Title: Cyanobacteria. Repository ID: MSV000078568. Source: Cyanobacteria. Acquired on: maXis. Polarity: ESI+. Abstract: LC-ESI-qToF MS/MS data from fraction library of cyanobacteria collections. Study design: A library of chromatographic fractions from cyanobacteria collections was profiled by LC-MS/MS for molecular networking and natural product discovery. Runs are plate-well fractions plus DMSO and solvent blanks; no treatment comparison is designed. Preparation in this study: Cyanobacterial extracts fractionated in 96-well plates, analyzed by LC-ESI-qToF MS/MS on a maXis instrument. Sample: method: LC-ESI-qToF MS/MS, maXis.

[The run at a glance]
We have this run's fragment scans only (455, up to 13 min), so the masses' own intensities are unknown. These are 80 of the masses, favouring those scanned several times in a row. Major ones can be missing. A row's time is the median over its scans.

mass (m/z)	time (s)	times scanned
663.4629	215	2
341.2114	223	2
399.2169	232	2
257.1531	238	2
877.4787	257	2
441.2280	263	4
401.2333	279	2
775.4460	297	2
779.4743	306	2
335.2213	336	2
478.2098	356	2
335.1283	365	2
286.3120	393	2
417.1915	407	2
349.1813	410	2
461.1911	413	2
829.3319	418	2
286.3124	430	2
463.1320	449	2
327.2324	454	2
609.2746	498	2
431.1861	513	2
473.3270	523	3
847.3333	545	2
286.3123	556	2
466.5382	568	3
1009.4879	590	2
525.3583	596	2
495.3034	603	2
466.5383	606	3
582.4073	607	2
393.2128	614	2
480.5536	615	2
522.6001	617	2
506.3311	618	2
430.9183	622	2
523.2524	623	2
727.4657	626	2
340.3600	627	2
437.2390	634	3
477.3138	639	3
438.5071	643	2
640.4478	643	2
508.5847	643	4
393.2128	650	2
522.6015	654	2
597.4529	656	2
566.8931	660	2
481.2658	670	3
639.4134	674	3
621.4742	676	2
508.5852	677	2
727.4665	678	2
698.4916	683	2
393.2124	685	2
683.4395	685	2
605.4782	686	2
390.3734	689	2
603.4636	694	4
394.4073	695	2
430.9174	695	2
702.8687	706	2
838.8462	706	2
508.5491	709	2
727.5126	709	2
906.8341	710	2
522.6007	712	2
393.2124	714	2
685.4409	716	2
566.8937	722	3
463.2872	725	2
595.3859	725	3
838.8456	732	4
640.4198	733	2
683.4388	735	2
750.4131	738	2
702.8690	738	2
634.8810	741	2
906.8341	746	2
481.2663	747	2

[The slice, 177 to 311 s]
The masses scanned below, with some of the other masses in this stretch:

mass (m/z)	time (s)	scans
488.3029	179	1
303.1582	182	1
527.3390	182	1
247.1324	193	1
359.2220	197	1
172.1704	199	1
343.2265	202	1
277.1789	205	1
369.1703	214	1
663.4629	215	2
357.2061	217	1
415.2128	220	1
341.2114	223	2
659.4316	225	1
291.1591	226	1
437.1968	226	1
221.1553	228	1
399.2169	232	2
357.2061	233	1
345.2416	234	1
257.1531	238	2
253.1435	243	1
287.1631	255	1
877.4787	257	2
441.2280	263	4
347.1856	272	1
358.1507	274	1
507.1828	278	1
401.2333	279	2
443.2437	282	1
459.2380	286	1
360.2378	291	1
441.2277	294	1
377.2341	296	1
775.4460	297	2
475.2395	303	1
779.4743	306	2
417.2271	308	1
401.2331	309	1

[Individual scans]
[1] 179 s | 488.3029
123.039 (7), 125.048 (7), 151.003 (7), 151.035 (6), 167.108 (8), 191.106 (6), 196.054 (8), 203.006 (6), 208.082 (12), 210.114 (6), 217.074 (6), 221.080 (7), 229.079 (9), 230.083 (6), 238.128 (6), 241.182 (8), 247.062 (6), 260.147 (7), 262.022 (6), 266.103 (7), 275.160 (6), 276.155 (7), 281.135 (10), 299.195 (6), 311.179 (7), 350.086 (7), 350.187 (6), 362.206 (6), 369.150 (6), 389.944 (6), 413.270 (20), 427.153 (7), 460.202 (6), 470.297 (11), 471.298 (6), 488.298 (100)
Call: Ion formula probably C26H43NNaO6+. This scan alone may not settle the call.
Peaks:
  488.298 C26H43NNaO6+ (precursor)
  299.195 C18H28NaO2+
  276.155 C14H23NNaO3+
  275.160 C15H24NaO3+
  266.103 C13H16NO5+
  247.062 C13H11O5+
  241.182 C14H25O3+
  238.128 C9H20NO6+
  230.083 C13H12NO3+
  210.114 C11H16NO3+
  208.082 C7H14NO6+
  167.108 C10H15O2+
  151.035 C6H8NaO3+

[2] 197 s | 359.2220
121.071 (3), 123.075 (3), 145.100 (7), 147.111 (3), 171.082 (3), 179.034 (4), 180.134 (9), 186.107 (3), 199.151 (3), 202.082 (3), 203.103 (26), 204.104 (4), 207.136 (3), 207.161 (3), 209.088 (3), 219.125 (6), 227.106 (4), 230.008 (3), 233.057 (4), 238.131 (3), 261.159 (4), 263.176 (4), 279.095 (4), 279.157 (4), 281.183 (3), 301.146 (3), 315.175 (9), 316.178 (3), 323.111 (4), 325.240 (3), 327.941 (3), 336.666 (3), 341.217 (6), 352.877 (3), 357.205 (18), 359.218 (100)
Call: Ion formula probably C22H31O4+. This scan alone may not settle the call.

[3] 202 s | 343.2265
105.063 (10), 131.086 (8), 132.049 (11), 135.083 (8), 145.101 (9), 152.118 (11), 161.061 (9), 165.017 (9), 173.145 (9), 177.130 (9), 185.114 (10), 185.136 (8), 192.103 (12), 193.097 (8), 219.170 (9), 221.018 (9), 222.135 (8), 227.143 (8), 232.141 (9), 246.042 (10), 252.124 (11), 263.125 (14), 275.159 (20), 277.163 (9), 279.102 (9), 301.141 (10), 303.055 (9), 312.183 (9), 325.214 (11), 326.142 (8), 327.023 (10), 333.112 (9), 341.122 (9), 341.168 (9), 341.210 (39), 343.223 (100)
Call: Ion formula probably C20H32NaO3+. Another ion of the same compound would help confirm this.

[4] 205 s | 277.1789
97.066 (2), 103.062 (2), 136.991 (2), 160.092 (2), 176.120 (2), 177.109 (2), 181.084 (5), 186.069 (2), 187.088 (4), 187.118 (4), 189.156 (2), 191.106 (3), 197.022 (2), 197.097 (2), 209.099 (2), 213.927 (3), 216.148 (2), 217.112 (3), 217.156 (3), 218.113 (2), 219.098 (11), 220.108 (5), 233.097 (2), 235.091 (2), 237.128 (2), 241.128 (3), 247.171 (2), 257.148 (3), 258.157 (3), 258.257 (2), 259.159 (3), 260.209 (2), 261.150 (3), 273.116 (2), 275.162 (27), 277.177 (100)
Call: Ion formula probably C17H25O3+. This scan alone may not settle the call.

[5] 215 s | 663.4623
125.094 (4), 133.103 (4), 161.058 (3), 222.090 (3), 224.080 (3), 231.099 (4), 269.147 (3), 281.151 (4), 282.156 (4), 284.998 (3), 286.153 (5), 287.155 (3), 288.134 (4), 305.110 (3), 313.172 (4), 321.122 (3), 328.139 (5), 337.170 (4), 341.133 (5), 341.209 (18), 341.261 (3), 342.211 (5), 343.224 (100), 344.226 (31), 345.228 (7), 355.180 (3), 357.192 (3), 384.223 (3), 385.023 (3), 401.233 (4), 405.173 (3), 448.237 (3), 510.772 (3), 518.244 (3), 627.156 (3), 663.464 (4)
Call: Ion formula probably C40H64NaO6+.

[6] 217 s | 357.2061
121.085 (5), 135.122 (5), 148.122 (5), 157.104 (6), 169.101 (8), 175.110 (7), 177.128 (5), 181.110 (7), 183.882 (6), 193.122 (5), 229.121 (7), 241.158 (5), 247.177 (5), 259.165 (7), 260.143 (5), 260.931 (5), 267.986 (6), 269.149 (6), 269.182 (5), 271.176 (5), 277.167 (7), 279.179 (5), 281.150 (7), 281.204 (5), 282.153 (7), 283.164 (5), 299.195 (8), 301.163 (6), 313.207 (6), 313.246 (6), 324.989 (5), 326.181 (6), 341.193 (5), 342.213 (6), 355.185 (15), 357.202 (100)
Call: Ion formula probably C20H30NaO4+. This scan alone may not settle the call.

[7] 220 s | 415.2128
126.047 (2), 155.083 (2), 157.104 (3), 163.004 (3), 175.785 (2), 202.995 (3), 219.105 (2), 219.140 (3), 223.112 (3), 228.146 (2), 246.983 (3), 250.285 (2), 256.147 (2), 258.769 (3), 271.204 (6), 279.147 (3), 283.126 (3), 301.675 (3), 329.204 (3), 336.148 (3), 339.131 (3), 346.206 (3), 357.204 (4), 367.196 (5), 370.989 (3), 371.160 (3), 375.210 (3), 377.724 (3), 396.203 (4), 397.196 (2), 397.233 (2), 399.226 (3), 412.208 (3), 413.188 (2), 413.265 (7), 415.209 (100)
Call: Ion formula probably C22H32NaO6+. This scan alone may not settle the call.

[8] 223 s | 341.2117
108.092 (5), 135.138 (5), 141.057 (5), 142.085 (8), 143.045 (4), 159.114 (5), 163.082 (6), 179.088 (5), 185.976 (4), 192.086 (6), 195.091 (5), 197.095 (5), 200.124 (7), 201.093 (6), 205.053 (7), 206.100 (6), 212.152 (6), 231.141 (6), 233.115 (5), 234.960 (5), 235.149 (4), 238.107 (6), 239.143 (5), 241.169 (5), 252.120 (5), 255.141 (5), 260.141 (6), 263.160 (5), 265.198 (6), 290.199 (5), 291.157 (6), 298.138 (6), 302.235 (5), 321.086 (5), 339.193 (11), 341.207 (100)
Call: Ion formula probably C20H30NaO3+. Another ion of the same compound would help confirm this.

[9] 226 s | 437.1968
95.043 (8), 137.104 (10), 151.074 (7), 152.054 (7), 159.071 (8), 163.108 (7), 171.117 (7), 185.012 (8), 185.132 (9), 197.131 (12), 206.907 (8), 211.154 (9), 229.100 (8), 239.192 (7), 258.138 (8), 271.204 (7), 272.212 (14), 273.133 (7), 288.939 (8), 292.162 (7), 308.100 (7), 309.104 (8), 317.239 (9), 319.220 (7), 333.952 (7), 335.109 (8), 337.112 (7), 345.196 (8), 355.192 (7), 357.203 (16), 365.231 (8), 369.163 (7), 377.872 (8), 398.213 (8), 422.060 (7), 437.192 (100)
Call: Ion formula probably C24H30NaO6+. Another ion of the same compound would help confirm this.

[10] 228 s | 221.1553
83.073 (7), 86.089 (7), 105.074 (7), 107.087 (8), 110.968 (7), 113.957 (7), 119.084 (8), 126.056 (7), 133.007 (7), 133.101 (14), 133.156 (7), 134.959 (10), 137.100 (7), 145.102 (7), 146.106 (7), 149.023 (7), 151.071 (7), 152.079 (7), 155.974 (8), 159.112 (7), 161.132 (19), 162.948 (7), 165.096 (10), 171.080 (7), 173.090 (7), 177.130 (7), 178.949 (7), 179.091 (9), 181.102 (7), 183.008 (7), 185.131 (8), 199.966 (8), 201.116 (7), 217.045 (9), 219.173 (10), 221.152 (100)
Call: Ion formula probably C14H21O2+.

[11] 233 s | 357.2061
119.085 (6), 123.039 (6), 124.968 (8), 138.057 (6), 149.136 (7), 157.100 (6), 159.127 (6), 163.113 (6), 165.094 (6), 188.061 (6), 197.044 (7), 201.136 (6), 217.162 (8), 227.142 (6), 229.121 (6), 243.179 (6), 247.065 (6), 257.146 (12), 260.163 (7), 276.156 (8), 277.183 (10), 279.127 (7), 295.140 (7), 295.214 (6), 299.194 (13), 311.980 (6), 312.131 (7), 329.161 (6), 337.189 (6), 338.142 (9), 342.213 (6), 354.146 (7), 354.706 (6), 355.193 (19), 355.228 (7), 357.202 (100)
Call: Ion formula probably C20H30NaO4+. This scan alone may not settle the call.

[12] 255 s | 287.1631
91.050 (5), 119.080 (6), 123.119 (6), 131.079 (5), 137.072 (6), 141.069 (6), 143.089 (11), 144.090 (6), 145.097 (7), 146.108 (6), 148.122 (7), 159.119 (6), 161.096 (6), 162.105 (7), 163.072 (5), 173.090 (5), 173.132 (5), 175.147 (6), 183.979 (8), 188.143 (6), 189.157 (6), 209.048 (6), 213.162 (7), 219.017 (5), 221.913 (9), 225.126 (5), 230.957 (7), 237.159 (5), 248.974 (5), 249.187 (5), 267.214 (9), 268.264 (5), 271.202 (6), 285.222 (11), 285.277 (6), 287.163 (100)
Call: Ion formula probably C18H23O3+. This scan alone may not settle the call.

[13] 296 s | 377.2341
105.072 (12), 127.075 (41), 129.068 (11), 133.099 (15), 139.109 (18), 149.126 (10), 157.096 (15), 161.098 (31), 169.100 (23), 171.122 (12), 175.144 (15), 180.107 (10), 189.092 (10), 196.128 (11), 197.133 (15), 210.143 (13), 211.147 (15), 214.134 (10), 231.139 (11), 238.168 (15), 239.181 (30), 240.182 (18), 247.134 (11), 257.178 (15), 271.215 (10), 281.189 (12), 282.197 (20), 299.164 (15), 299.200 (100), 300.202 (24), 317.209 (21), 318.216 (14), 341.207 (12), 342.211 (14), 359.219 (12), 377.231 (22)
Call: Ion formula probably C22H33O5+.
Peaks:
  377.231 C22H33O5+ (precursor)
  359.219 C22H31O4+ (H2O lost)
  341.207 C22H29O3+ (2 H2O lost)
  317.209 C20H29O3+ (C2H4O2 lost)
  299.200 C20H27O2+ (C2H6O3 lost)
  299.164 C19H23O3+
  281.189 C20H25O+
  247.134 C15H19O3+
  239.181 C18H23+
  231.139 C15H19O2+
  211.147 C16H19+
  197.133 C15H17+
  189.092 C12H13O2+
  169.100 C13H13+
  161.098 C11H13O+
  127.075 C7H11O2+

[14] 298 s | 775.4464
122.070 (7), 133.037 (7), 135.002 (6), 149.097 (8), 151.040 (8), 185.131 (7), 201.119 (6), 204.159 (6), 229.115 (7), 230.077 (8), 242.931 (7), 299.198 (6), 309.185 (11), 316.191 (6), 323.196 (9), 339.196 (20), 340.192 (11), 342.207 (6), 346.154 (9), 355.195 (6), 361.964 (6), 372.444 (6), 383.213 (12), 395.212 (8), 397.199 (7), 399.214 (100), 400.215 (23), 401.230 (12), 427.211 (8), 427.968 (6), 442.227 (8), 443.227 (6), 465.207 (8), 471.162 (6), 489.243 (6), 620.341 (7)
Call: Ion formula probably C44H64NaO10+. This scan alone may not settle the call.
Peaks:
  355.195 C15H31O9+
  323.196 C20H28NaO2+
  151.040 C8H7O3+
  149.097 C10H13O+

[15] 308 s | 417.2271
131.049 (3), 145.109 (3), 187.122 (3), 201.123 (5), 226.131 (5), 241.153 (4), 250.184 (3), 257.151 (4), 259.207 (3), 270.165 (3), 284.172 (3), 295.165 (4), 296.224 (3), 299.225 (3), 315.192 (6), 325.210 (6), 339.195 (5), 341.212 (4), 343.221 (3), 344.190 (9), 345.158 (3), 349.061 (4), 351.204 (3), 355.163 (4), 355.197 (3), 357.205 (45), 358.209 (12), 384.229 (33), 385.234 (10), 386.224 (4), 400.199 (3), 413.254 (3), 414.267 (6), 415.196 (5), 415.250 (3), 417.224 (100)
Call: Ion formula probably C22H34NaO6+. This scan alone may not settle the call.
Peaks:
  417.224 C22H34NaO6+ (precursor)
  343.221 C20H32NaO3+ (C2H2O3 lost)
  325.210 C20H30NaO2+ (C2H4O4 lost)
  295.165 C18H24NaO2+
  259.207 C18H27O+
  201.123 C12H18NaO+
  131.049 C9H7O+

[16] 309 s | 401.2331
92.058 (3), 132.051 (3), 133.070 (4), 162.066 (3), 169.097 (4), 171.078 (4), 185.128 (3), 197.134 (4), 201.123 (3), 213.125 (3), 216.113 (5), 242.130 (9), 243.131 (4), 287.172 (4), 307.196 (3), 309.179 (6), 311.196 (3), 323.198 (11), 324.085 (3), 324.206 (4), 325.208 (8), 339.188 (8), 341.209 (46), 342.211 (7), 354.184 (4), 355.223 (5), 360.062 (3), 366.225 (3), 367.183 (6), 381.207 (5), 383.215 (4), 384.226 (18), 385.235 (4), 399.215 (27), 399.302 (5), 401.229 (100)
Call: Ion formula probably C22H34NaO5+.
Peaks:
  401.229 C22H34NaO5+ (precursor)
  383.215 C22H32NaO4+ (H2O lost)
  355.223 C21H32NaO3+ (CH2O2 lost)
  341.209 C20H30NaO3+ (C2H4O2 lost)
  311.196 C19H28NaO2+ (C3H6O3 lost)
  309.179 C19H26NaO2+ (C3H8O3 lost)
  213.125 C13H18NaO+
  201.123 C12H18NaO+
  197.134 C15H17+
  171.078 C10H12NaO+

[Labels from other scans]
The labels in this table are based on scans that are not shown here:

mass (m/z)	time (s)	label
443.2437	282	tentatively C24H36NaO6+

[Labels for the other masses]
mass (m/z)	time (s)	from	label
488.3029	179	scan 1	tentatively C26H43NNaO6+
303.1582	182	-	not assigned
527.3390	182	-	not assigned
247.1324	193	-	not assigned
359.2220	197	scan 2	tentatively C22H31O4+
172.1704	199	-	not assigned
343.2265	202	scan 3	tentatively C20H32NaO3+
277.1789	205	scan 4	tentatively C17H25O3+
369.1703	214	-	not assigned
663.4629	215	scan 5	tentatively C40H64NaO6+
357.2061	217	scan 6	tentatively C20H30NaO4+
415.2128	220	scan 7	tentatively C22H32NaO6+
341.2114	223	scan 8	tentatively C20H30NaO3+
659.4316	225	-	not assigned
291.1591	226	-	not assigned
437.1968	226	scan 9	tentatively C24H30NaO6+
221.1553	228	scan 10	tentatively C14H21O2+
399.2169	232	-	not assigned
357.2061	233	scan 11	tentatively C20H30NaO4+
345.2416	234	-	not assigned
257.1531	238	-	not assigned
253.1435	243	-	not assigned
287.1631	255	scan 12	tentatively C18H23O3+
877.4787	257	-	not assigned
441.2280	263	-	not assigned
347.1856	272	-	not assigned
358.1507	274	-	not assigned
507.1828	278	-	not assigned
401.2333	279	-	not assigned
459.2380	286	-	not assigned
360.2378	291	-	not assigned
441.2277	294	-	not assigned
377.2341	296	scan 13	tentatively C22H33O5+
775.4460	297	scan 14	tentatively C44H64NaO10+
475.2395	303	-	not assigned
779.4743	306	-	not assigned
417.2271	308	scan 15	tentatively C22H34NaO6+
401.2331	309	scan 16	tentatively C22H34NaO5+